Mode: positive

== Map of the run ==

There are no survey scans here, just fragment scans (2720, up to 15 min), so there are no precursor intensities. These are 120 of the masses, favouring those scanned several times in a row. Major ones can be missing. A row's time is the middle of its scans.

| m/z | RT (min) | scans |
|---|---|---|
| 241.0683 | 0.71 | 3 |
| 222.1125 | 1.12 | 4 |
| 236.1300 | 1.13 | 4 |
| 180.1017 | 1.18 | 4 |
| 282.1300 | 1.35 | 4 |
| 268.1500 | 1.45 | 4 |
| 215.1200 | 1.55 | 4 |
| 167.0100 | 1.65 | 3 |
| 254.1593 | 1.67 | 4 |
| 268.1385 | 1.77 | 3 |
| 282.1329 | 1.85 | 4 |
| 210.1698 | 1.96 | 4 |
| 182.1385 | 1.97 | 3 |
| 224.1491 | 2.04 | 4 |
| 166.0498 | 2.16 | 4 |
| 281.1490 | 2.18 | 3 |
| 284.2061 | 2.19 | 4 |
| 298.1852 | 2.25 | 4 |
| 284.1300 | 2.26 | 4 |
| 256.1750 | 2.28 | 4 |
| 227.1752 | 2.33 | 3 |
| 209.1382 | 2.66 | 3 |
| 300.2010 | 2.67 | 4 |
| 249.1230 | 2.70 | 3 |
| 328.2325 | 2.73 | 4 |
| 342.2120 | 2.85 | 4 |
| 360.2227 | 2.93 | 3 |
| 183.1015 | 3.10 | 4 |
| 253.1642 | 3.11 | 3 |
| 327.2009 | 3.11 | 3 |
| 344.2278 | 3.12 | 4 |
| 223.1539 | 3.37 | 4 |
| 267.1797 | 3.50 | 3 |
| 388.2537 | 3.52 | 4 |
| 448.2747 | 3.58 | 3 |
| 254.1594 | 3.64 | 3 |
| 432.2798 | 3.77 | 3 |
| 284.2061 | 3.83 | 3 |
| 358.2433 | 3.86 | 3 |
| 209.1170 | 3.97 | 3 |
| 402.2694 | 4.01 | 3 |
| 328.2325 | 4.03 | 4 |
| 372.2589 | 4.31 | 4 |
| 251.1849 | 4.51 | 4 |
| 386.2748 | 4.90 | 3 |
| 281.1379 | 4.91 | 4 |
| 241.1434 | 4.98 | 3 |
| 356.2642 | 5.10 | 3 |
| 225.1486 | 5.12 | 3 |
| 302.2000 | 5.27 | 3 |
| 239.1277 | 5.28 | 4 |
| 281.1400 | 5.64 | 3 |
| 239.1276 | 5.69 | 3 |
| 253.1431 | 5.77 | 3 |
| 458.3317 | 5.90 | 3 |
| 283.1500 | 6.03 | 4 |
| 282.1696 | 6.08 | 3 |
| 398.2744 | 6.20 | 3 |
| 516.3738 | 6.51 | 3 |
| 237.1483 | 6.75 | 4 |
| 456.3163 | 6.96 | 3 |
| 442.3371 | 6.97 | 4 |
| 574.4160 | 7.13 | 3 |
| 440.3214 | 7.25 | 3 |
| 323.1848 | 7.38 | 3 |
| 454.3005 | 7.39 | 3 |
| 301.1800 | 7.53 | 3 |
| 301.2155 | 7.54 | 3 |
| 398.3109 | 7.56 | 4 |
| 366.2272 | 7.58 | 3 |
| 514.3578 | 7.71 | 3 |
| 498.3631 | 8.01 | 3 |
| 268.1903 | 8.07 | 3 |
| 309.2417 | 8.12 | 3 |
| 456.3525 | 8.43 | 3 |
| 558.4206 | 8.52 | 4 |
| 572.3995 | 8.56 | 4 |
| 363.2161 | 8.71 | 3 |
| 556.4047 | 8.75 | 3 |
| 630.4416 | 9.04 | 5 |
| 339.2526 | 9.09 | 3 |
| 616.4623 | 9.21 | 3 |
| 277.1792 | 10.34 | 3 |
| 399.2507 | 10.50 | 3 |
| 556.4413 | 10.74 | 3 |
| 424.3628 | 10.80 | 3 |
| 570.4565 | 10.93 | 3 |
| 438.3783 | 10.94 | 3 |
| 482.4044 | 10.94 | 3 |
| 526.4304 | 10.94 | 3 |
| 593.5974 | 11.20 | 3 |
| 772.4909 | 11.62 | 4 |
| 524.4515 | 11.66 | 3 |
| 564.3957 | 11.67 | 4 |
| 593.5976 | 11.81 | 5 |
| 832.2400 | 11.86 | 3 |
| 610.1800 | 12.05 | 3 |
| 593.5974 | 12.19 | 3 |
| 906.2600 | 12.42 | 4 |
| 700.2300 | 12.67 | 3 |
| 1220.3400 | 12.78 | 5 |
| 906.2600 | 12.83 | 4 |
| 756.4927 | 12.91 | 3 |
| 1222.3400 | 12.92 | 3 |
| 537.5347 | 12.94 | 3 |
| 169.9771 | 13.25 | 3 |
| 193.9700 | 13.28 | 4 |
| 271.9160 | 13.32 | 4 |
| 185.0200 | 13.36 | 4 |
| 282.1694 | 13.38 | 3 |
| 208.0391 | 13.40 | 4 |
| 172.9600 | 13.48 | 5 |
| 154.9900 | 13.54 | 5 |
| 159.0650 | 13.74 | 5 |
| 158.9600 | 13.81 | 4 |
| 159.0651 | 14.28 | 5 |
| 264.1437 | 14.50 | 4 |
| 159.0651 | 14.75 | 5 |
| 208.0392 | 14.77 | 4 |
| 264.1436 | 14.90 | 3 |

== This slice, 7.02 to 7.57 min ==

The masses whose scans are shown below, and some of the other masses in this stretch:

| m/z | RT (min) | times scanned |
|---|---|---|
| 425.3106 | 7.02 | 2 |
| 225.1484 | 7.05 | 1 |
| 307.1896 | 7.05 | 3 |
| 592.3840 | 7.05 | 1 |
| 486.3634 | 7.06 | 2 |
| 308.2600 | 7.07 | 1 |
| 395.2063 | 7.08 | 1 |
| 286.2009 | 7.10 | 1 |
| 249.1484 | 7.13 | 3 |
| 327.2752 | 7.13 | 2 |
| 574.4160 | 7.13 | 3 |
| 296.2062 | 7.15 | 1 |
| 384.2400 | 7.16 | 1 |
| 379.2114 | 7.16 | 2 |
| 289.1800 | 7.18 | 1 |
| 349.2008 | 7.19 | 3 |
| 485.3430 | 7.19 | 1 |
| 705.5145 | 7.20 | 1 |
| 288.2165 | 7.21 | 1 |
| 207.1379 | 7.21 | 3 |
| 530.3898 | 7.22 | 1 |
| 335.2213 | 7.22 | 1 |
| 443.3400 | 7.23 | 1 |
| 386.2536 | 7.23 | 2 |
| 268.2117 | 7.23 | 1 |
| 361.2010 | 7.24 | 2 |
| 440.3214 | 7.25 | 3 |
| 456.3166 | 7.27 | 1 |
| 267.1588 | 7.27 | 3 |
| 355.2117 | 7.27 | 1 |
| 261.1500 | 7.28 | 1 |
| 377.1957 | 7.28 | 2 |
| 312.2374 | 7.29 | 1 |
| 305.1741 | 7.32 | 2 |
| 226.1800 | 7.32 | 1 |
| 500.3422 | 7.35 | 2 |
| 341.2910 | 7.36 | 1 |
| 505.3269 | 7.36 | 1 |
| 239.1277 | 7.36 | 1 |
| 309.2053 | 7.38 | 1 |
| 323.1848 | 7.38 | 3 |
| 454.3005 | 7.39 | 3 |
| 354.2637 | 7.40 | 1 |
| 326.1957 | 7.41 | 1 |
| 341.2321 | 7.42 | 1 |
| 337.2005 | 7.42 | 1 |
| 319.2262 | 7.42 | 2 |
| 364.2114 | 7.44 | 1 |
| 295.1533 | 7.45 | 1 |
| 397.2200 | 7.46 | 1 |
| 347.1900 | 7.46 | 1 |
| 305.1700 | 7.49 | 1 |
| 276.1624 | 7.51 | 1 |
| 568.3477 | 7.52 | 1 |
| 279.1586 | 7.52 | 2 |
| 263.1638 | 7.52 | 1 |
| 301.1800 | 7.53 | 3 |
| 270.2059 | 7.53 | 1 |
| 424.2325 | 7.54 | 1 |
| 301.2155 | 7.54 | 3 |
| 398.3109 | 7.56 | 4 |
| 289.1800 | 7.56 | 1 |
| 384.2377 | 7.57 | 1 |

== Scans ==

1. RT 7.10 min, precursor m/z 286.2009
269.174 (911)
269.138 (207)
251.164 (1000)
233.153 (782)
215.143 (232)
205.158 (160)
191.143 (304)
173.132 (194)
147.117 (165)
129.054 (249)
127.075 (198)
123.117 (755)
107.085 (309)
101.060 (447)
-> Ion C15H28NO4+, likely [M+NH4]+ of C15H24O4; structure open. (p = 0.96).
Annotated peaks:
  101.060 C5H9O2+
  107.085 C8H11+
  123.117 C9H15+
  127.075 C7H11O2+
  129.054 C6H9O3+
  147.117 C11H15+
  173.132 C13H17+
  191.143 C13H19O+
  205.158 C14H21O+
  215.143 C15H19O+
  233.153 C15H21O2+
  251.164 C15H23O3+
  269.174 C15H25O4+

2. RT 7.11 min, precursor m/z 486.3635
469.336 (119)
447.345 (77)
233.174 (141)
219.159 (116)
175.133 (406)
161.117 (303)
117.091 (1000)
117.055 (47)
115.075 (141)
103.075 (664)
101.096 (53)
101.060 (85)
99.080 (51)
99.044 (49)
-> Ion C23H52NO9+, likely [M+NH4]+ of C23H48O9; structure open. (p = 0.96).
Annotated peaks:
  99.044 C5H7O2+
  99.080 C6H11O+
  101.060 C5H9O2+
  101.096 C6H13O+
  103.075 C5H11O2+
  115.075 C6H11O2+
  117.055 C5H9O3+
  117.091 C6H13O2+
  161.117 C8H17O3+
  175.133 C9H19O3+
  219.159 C11H23O4+
  233.174 C12H25O4+
  469.336 C23H49O9+

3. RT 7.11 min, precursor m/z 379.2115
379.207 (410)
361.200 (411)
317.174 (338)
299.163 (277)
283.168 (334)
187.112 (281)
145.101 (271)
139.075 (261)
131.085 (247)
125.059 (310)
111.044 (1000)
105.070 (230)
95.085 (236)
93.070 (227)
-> Ion C21H31O6+, likely [M+H]+ of C21H30O6; structure open. (p = 0.70).
Annotated peaks:
  93.070 C7H9+
  95.085 C7H11+
  105.070 C8H9+
  111.044 C6H7O2+
  125.059 C7H9O2+
  131.085 C10H11+
  139.075 C8H11O2+
  187.112 C13H15O+
  283.168 C19H23O2+
  299.163 C19H23O3+
  317.174 C19H25O4+
  361.200 C21H29O5+
  379.207 precursor

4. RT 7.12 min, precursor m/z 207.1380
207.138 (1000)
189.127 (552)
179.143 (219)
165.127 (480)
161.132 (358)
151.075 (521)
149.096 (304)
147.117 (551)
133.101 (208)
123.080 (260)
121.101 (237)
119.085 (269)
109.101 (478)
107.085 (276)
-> Ion formula C13H19O2+; adduct and structure open. (p = 1.00).
Annotated peaks:
  107.085 C8H11+
  109.101 C8H13+
  119.085 C9H11+
  123.080 C8H11O+
  147.117 C11H15+
  149.096 C10H13O+
  151.075 C9H11O2+
  161.132 C12H17+
  165.127 C11H17O+
  179.143 C12H19O+
  189.127 C13H17O+
  207.138 precursor

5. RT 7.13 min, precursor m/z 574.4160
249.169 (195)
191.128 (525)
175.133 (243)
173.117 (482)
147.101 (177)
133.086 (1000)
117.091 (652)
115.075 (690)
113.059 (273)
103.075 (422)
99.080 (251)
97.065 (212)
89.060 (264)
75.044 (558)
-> Ion C27H60NO11+, likely [M+NH4]+ of C27H56O11; structure open. (p = 0.96).
Annotated peaks:
  75.044 C3H7O2+
  89.060 C4H9O2+
  97.065 C6H9O+
  99.080 C6H11O+
  103.075 C5H11O2+
  113.059 C6H9O2+
  115.075 C6H11O2+
  117.091 C6H13O2+
  147.101 C7H15O3+
  173.117 C9H17O3+
  175.133 C9H19O3+
  191.128 C9H19O4+
  249.169 C12H25O5+

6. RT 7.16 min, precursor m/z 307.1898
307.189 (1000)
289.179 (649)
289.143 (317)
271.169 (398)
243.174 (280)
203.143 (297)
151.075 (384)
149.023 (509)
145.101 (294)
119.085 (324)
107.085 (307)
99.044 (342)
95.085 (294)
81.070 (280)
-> Ion formula C18H27O4+; adduct and structure open. (p = 0.99).
Annotated peaks:
  81.070 C6H9+
  95.085 C7H11+
  99.044 C5H7O2+
  107.085 C8H11+
  119.085 C9H11+
  149.023 C8H5O3+
  151.075 C9H11O2+
  203.143 C14H19O+
  243.174 C17H23O+
  271.169 C18H23O2+
  289.179 C18H25O3+
  307.189 precursor

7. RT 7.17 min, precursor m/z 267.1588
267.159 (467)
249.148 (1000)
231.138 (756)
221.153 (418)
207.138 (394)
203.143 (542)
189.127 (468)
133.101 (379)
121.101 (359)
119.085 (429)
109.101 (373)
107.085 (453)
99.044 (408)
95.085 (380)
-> Ion formula C15H23O4+; adduct and structure open. (p = 1.00).
Annotated peaks:
  95.085 C7H11+
  99.044 C5H7O2+
  107.085 C8H11+
  109.101 C8H13+
  119.085 C9H11+
  189.127 C13H17O+
  203.143 C14H19O+
  207.138 C13H19O2+
  221.153 C14H21O2+
  231.138 C15H19O2+
  249.148 C15H21O3+
  267.159 precursor

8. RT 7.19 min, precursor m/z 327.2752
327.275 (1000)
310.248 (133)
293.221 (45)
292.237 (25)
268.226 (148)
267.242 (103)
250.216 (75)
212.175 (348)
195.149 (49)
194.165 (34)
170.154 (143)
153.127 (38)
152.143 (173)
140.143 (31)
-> Ion C17H35N4O2+, likely [M+H]+ of C17H34N4O2; structure open. (p = 0.98).
Annotated peaks:
  140.143 C9H18N+
  152.143 C10H18N+
  153.127 C10H17O+
  170.154 C10H20NO+
  194.165 C11H20N3+
  195.149 C11H19N2O+
  212.175 C11H22N3O+
  250.216 C16H28NO+
  267.242 C16H31N2O+
  268.226 C16H30NO2+
  292.237 C17H30N3O+
  310.248 C17H32N3O2+
  327.275 precursor

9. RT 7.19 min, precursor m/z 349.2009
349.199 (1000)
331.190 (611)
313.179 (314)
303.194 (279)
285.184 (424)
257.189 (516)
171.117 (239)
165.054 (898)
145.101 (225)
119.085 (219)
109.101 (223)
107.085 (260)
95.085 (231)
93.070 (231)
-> Ion formula C20H29O5+; adduct and structure open. (p = 1.00).
Annotated peaks:
  93.070 C7H9+
  95.085 C7H11+
  107.085 C8H11+
  109.101 C8H13+
  119.085 C9H11+
  165.054 C9H9O3+
  171.117 C13H15+
  257.189 C18H25O+
  285.184 C19H25O2+
  303.194 C19H27O3+
  313.179 C20H25O3+
  331.190 C20H27O4+
  349.199 precursor

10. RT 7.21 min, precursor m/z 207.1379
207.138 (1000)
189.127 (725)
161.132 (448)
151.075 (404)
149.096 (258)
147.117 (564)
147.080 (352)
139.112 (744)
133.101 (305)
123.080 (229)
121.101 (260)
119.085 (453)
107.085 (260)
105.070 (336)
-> Ion formula C13H19O2+; adduct and structure open. (p = 1.00).
Annotated peaks:
  105.070 C8H9+
  107.085 C8H11+
  119.085 C9H11+
  123.080 C8H11O+
  139.112 C9H15O+
  147.080 C10H11O+
  147.117 C11H15+
  149.096 C10H13O+
  151.075 C9H11O2+
  161.132 C12H17+
  189.127 C13H17O+
  207.138 precursor

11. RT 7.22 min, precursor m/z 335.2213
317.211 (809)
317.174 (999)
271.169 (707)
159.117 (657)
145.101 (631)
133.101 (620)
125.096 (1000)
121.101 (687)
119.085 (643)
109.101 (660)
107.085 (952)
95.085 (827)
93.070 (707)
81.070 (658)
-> Ion formula C20H31O4+; adduct and structure open. (p = 1.00).
Annotated peaks:
  81.070 C6H9+
  93.070 C7H9+
  95.085 C7H11+
  107.085 C8H11+
  109.101 C8H13+
  119.085 C9H11+
  125.096 C8H13O+
  271.169 C18H23O2+
  317.211 C20H29O3+

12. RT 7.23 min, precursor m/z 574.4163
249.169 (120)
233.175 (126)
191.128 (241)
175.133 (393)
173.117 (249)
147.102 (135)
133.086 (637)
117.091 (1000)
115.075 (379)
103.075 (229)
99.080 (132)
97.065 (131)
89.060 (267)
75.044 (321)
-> Ion C27H60NO11+, likely [M+NH4]+ of C27H56O11; structure open. (p = 0.97).
Annotated peaks:
  75.044 C3H7O2+
  89.060 C4H9O2+
  97.065 C6H9O+
  99.080 C6H11O+
  103.075 C5H11O2+
  115.075 C6H11O2+
  117.091 C6H13O2+
  147.102 C7H15O3+
  173.117 C9H17O3+
  175.133 C9H19O3+
  191.128 C9H19O4+
  233.175 C12H25O4+
  249.169 C12H25O5+
Ranked candidates for C27H56O11 [M+NH4]+:
  CC(CO)OCC(C)OCC(C)OCC(C)OCC(C)OCC(C)OCC(C)OCCOCCOCCO (in silico) 0.10
  other 0.90

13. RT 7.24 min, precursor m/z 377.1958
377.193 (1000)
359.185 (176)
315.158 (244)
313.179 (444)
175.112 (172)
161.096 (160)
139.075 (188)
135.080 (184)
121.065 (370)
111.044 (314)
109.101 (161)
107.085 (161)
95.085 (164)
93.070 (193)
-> Ion formula C21H29O6+; adduct and structure open. (p = 1.00).
Annotated peaks:
  93.070 C7H9+
  95.085 C7H11+
  107.085 C8H11+
  109.101 C8H13+
  111.044 C6H7O2+
  121.065 C8H9O+
  135.080 C9H11O+
  139.075 C8H11O2+
  161.096 C11H13O+
  175.112 C12H15O+
  313.179 C20H25O3+
  315.158 C19H23O4+
  359.185 C21H27O5+
  377.193 precursor

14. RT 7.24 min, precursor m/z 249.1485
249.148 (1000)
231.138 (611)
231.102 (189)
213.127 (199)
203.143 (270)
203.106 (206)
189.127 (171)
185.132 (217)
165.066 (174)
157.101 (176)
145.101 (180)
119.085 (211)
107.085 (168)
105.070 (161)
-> Ion formula C15H21O3+; adduct and structure open. (p = 1.00).
Annotated peaks:
  105.070 C8H9+
  107.085 C8H11+
  119.085 C9H11+
  157.101 C12H13+
  185.132 C14H17+
  189.127 C13H17O+
  203.106 C13H15O2+
  203.143 C14H19O+
  213.127 C15H17O+
  231.138 C15H19O2+
  249.148 precursor

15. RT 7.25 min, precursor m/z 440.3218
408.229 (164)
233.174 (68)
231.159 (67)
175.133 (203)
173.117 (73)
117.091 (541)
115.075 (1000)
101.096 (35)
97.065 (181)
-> Ion C21H46NO8+, likely [M+NH4]+ of C21H42O8; structure open. (p = 0.98).
Annotated peaks:
  97.065 C6H9O+
  115.075 C6H11O2+
  117.091 C6H13O2+
  173.117 C9H17O3+
  175.133 C9H19O3+
  231.159 C12H23O4+
  233.174 C12H25O4+
Ranked candidates for C21H42O8 [M+NH4]+:
  CC(O)COC(C)COC(C)COC(C)COC(C)COC(C)COCC1CO1 (in silico) 0.13
  other 0.87

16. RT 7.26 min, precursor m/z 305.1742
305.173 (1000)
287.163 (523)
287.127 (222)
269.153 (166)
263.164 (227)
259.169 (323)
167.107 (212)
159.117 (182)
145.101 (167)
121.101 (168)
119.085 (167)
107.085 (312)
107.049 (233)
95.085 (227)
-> Ion formula C18H25O4+; adduct and structure open. (p = 0.99).
Annotated peaks:
  95.085 C7H11+
  107.049 C7H7O+
  107.085 C8H11+
  119.085 C9H11+
  167.107 C10H15O2+
  259.169 C17H23O2+
  263.164 C16H23O3+
  269.153 C18H21O2+
  287.163 C18H23O3+
  305.173 precursor

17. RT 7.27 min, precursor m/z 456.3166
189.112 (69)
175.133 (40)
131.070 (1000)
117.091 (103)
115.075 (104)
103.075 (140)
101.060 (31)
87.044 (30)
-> Ion C21H46NO9+, likely [M+NH4]+ of C21H42O9; structure open. (p = 0.97).
Annotated peaks:
  103.075 C5H11O2+
  115.075 C6H11O2+
  117.091 C6H13O2+
  131.070 C6H11O3+
  189.112 C9H17O4+
Ranked candidates for C21H42O9 [M+NH4]+:
  CC(O)COC(C)COC(C)COC(C)COC(C)COC(C)COC(C)C(=O)O (in silico) 0.19
  CC(O)COC(C)COC(C)COC(C)COC(C)COC(C)COCCC(=O)O 0.08
  other 0.73

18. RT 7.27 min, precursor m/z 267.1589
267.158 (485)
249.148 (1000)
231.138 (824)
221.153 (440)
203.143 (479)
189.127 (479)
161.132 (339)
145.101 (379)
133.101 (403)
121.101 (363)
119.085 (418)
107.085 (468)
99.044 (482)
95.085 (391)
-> Ion formula C15H23O4+; adduct and structure open. (p = 1.00).
Annotated peaks:
  95.085 C7H11+
  99.044 C5H7O2+
  107.085 C8H11+
  119.085 C9H11+
  161.132 C12H17+
  189.127 C13H17O+
  203.143 C14H19O+
  221.153 C14H21O2+
  231.138 C15H19O2+
  249.148 C15H21O3+
  267.158 precursor

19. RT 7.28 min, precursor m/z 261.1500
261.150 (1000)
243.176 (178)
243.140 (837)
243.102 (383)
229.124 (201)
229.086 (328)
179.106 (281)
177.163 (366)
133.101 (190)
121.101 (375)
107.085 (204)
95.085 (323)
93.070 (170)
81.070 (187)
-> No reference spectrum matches. Formula: undetermined. Precursor loses H2O to 243.140, CH4O to 229.124. Fragments with one fitting formula: 107.085 C8H11+, 95.085 C7H11+, 93.070 C7H9+, 81.070 C6H9+.

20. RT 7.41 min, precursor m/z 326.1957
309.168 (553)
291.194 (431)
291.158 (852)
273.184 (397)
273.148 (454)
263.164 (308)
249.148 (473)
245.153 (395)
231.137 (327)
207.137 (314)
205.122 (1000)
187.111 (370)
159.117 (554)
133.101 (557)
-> Ion C17H28NO5+, likely [M+NH4]+ of C17H24O5; structure open. (p = 0.96).
Annotated peaks:
  205.122 C13H17O2+
  207.137 C13H19O2+
  231.137 C15H19O2+
  245.153 C16H21O2+
  249.148 C15H21O3+
  263.164 C16H23O3+
  273.148 C17H21O3+
  291.158 C17H23O4+
  309.168 C17H25O5+

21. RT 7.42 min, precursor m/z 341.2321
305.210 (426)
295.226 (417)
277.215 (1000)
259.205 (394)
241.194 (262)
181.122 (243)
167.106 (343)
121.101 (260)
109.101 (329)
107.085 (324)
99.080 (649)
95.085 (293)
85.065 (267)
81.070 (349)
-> Ion formula C19H33O5+; adduct and structure open. (p = 0.97).
Annotated peaks:
  81.070 C6H9+
  85.065 C5H9O+
  95.085 C7H11+
  99.080 C6H11O+
  107.085 C8H11+
  109.101 C8H13+
  167.106 C10H15O2+
  181.122 C11H17O2+
  241.194 C18H25+
  259.205 C18H27O+
  277.215 C18H29O2+
  295.226 C18H31O3+
  305.210 C19H29O3+

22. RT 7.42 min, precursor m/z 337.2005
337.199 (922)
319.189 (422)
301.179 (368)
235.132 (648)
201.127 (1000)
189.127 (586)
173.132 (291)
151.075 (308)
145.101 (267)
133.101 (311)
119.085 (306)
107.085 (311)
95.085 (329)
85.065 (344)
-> Ion formula C19H29O5+; adduct and structure open. (p = 0.94).
Annotated peaks:
  85.065 C5H9O+
  95.085 C7H11+
  107.085 C8H11+
  119.085 C9H11+
  151.075 C9H11O2+
  173.132 C13H17+
  189.127 C13H17O+
  201.127 C14H17O+
  235.132 C14H19O3+
  301.179 C19H25O3+
  319.189 C19H27O4+
  337.199 precursor

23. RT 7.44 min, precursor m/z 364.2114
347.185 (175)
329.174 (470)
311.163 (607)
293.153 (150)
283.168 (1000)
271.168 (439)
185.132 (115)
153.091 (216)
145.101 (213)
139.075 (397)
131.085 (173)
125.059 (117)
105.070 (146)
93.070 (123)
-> Ion C20H30NO5+, likely [M+NH4]+ of C20H26O5; structure open. (p = 0.99).
Annotated peaks:
  93.070 C7H9+
  105.070 C8H9+
  125.059 C7H9O2+
  131.085 C10H11+
  139.075 C8H11O2+
  153.091 C9H13O2+
  185.132 C14H17+
  271.168 C18H23O2+
  283.168 C19H23O2+
  293.153 C20H21O2+
  311.163 C20H23O3+
  329.174 C20H25O4+
  347.185 C20H27O5+

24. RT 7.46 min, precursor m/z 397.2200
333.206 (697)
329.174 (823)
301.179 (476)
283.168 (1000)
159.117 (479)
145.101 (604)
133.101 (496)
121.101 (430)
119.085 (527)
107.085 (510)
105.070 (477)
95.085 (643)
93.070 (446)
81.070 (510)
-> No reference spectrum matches. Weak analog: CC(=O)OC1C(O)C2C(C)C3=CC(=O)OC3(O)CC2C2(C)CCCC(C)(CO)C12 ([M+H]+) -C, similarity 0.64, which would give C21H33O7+. Formula: undetermined. Fragments with one fitting formula: 119.085 C9H11+, 107.085 C8H11+, 105.070 C8H9+, 95.085 C7H11+, 93.070 C7H9+, 81.070 C6H9+.

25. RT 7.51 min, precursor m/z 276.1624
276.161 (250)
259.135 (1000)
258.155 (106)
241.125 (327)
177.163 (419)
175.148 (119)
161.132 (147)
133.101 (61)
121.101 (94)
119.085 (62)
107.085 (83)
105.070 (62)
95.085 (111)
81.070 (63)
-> Ion C13H26NO3S+, likely [M+NH4]+ of C13H22O3S; structure open. (p = 0.94).
Annotated peaks:
  81.070 C6H9+
  95.085 C7H11+
  105.070 C8H9+
  107.085 C8H11+
  119.085 C9H11+
  161.132 C12H17+
  175.148 C13H19+
  177.163 C13H21+
  241.125 C13H21O2S+
  259.135 C13H23O3S+
  276.161 precursor

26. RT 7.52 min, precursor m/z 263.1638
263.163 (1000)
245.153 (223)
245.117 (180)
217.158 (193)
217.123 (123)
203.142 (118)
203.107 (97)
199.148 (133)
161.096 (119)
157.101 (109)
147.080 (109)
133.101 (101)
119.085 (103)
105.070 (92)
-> Ion formula C16H23O3+; adduct and structure open. (p = 1.00).
Annotated peaks:
  105.070 C8H9+
  119.085 C9H11+
  147.080 C10H11O+
  157.101 C12H13+
  161.096 C11H13O+
  199.148 C15H19+
  203.107 C13H15O2+
  203.142 C14H19O+
  217.123 C14H17O2+
  217.158 C15H21O+
  245.153 C16H21O2+
  263.163 precursor

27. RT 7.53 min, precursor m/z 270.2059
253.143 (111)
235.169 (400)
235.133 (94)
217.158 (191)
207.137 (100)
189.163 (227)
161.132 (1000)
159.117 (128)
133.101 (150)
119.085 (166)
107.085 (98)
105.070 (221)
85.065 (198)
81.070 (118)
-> Ion C15H28NO3+, likely [M+NH4]+ of C15H24O3; structure open. (p = 0.96).
Annotated peaks:
  81.070 C6H9+
  85.065 C5H9O+
  105.070 C8H9+
  107.085 C8H11+
  119.085 C9H11+
  161.132 C12H17+
  189.163 C14H21+
  207.137 C13H19O2+
  217.158 C15H21O+
  235.169 C15H23O2+

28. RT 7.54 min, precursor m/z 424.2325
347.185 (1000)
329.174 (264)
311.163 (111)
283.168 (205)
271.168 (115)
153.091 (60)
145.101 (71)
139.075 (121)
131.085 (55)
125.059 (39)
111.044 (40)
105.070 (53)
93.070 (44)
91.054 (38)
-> Ion C22H34NO7+, likely [M+NH4]+ of C22H30O7; structure open. (p = 0.97).
Annotated peaks:
  93.070 C7H9+
  105.070 C8H9+
  111.044 C6H7O2+
  131.085 C10H11+
  139.075 C8H11O2+
  153.091 C9H13O2+
  271.168 C18H23O2+
  283.168 C19H23O2+
  311.163 C20H23O3+
  329.174 C20H25O4+
  347.185 C20H27O5+

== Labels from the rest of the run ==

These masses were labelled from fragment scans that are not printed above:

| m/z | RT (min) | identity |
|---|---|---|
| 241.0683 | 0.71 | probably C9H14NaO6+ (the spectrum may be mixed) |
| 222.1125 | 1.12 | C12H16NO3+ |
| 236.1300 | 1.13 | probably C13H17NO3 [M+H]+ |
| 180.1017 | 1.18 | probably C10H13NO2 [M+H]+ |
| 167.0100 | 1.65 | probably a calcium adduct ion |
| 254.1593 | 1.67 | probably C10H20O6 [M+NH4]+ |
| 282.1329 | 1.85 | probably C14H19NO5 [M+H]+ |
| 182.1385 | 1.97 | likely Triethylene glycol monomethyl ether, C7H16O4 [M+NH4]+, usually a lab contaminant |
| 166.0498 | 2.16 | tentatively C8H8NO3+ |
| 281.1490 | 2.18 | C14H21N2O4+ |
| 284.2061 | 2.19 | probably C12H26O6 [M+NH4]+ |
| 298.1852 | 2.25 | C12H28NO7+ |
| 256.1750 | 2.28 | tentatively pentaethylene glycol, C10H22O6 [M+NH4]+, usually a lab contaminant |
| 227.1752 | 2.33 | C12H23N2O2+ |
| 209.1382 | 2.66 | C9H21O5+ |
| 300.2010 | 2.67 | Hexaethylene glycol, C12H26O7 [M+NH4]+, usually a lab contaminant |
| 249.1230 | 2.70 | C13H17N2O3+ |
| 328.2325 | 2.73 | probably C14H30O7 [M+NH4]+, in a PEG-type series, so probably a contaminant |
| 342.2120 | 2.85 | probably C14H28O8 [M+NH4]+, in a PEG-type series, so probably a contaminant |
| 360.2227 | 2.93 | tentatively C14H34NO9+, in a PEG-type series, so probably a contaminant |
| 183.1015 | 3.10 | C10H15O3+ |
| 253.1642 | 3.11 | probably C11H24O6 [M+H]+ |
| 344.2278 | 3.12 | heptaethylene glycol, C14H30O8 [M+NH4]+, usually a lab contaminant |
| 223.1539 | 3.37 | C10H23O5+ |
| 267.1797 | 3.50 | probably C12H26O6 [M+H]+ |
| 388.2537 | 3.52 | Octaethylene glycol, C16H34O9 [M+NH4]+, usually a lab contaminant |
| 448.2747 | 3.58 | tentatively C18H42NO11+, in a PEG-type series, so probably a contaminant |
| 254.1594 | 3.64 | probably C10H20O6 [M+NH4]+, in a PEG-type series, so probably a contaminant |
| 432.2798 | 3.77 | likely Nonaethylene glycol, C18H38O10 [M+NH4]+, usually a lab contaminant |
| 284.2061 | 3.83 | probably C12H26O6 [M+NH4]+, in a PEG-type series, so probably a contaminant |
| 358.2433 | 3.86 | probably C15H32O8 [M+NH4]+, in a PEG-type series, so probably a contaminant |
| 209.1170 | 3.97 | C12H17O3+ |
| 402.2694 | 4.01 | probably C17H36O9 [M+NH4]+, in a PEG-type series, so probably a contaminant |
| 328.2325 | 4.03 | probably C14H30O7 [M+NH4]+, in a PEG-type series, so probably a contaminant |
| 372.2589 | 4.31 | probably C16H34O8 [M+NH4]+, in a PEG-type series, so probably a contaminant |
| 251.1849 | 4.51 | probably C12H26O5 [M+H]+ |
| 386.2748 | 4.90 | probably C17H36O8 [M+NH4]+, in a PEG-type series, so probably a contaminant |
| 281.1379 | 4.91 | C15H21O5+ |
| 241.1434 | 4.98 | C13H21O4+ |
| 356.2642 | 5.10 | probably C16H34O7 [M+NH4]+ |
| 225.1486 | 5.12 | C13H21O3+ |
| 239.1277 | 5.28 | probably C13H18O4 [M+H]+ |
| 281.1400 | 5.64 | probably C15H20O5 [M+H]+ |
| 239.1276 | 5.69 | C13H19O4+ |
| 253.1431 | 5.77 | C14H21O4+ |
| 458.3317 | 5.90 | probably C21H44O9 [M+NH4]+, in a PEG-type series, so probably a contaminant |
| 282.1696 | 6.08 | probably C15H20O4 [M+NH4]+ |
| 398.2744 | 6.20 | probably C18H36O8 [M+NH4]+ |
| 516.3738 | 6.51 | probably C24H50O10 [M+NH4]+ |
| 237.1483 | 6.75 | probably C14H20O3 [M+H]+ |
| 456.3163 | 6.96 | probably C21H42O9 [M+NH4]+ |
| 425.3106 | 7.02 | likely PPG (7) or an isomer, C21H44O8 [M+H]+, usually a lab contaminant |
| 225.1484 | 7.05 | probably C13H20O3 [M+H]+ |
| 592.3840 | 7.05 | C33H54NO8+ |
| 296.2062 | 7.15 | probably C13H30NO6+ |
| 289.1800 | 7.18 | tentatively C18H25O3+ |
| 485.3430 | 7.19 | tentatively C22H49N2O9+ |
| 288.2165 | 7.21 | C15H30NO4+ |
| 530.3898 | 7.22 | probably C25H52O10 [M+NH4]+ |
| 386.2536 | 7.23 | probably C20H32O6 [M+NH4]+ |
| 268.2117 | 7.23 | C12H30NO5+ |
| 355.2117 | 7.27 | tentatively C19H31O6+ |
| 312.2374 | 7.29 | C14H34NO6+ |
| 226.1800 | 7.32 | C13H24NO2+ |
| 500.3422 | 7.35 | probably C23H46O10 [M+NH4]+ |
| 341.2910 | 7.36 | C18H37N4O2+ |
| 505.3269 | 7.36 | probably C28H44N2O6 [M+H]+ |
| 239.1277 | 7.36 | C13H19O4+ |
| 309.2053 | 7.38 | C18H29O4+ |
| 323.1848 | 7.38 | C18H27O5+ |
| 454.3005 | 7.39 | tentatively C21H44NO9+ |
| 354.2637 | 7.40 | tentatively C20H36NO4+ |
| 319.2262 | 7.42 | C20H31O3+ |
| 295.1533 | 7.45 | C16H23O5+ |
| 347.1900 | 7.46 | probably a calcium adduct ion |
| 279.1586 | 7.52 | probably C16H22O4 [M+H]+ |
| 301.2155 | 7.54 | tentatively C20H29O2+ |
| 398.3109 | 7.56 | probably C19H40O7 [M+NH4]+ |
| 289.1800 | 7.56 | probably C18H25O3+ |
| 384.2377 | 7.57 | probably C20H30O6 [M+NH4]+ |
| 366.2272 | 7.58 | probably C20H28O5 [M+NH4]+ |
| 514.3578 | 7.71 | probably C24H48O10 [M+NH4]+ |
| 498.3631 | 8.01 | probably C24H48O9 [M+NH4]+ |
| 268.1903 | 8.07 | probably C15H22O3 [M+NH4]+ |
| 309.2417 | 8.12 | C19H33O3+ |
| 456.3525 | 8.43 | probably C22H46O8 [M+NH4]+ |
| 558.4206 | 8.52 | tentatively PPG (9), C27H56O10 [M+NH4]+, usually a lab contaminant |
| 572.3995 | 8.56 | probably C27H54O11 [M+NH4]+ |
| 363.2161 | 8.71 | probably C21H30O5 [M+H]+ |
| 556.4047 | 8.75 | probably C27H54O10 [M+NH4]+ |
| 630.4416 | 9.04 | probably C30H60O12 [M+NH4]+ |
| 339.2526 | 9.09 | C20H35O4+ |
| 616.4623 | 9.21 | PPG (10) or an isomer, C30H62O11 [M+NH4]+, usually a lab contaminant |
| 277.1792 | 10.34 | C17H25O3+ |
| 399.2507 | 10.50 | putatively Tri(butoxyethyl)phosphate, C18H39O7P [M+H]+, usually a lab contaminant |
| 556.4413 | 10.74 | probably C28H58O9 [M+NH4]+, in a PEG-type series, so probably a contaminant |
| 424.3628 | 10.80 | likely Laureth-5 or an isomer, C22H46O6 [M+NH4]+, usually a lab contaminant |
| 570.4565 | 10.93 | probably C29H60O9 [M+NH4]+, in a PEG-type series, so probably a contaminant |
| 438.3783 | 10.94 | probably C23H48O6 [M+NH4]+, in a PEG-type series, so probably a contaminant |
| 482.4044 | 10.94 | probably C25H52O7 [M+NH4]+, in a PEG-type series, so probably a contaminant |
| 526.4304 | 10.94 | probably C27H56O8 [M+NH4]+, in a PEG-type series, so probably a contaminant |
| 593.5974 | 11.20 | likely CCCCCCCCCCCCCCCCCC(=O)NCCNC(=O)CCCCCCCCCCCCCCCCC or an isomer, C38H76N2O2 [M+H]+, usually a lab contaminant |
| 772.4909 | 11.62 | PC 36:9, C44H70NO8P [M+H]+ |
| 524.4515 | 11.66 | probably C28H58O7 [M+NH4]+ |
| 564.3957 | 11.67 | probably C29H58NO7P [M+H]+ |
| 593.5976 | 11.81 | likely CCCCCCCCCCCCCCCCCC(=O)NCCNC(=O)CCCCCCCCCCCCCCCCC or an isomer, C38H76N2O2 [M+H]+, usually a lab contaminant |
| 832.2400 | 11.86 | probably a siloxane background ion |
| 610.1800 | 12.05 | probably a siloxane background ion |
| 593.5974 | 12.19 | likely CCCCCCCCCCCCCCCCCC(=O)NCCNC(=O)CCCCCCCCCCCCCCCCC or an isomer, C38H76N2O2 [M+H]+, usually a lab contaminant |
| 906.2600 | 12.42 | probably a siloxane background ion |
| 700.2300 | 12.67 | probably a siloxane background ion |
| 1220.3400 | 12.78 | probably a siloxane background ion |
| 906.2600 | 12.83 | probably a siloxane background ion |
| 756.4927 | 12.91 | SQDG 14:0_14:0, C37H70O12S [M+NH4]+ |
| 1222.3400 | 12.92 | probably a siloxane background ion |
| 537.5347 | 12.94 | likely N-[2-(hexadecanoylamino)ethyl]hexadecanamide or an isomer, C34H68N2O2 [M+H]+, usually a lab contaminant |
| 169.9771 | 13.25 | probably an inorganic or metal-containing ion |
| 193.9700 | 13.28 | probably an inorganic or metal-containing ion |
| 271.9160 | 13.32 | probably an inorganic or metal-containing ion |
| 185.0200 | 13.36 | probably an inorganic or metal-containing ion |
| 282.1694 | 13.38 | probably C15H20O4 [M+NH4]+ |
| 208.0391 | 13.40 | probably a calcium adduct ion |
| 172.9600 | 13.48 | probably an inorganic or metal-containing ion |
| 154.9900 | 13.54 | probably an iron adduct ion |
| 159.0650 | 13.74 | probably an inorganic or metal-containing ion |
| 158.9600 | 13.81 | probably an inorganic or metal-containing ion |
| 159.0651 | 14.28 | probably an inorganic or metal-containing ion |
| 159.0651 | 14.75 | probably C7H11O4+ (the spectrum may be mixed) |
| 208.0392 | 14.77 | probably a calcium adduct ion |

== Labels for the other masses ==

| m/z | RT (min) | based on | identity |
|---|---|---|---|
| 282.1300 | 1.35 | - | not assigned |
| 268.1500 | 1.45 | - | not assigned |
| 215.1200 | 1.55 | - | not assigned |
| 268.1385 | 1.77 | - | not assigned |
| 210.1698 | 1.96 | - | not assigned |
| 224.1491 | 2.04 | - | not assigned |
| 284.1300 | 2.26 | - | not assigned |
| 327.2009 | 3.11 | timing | probably [M+H]+ of the molecule that gives 344.2278 (heptaethylene glycol), usually a lab contaminant |
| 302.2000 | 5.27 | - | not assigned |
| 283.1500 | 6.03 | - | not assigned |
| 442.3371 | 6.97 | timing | probably [M+NH4]+ of the molecule that gives 425.3106 (likely PPG (7) or an isomer), usually a lab contaminant |
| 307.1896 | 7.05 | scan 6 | C18H27O4+ |
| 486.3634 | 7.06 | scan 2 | probably C23H48O9 [M+NH4]+ |
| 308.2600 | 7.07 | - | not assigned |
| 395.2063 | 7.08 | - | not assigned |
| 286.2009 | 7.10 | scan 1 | probably C15H24O4 [M+NH4]+ |
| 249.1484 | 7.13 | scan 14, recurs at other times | C15H21O3+ (perhaps background, or a peak's tail) |
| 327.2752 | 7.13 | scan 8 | probably C17H34N4O2 [M+H]+ |
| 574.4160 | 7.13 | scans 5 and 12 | probably C27H56O11 [M+NH4]+ |
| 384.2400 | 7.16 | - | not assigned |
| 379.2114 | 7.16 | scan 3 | probably C21H30O6 [M+H]+ |
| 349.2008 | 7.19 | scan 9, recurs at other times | C20H29O5+ (perhaps background, or a peak's tail) |
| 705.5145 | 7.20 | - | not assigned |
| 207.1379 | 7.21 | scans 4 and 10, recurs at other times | C13H19O2+ (perhaps background, or a peak's tail) |
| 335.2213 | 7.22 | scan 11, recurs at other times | C20H31O4+ (perhaps background, or a peak's tail) |
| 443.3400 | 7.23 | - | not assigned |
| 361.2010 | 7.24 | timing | probably [M+H-H2O]+ of the molecule that gives 379.2114 (C21H30O6) |
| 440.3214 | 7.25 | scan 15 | probably C21H42O8 [M+NH4]+ |
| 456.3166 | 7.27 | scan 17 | probably C21H42O9 [M+NH4]+ |
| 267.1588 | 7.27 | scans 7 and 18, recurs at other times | C15H23O4+ (perhaps background, or a peak's tail) |
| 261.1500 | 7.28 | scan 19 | not assigned |
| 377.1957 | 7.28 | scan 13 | C21H29O6+ |
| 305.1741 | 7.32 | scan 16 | C18H25O4+ |
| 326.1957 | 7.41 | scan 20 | probably C17H24O5 [M+NH4]+ |
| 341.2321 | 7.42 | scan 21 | C19H33O5+ |
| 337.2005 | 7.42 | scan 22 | C19H29O5+ |
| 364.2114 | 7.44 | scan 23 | probably C20H26O5 [M+NH4]+ |
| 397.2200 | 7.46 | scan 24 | not assigned |
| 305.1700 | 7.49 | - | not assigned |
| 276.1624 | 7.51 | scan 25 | probably C13H22O3S [M+NH4]+ |
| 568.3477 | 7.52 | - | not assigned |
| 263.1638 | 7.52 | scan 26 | C16H23O3+ |
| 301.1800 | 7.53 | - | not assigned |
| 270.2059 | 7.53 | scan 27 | probably C15H24O3 [M+NH4]+ |
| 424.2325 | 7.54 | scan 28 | probably C22H30O7 [M+NH4]+ |
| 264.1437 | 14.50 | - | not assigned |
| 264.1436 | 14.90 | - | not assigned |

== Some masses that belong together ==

- At 3.12 min, 2 masses probably come from one molecule, heptaethylene glycol (C14H30O8), usually a lab contaminant: 344.2278 [M+NH4]+ and 327.2009 [M+H]+.
- At 7.02 min, 2 masses probably come from one molecule, likely PPG (7) or an isomer (C21H44O8), usually a lab contaminant: 425.3106 [M+H]+ and 442.3371 [M+NH4]+.
- At 7.16 min, 2 masses probably come from one molecule, C21H30O6: 379.2114 [M+H]+ and 361.2010 [M+H-H2O]+.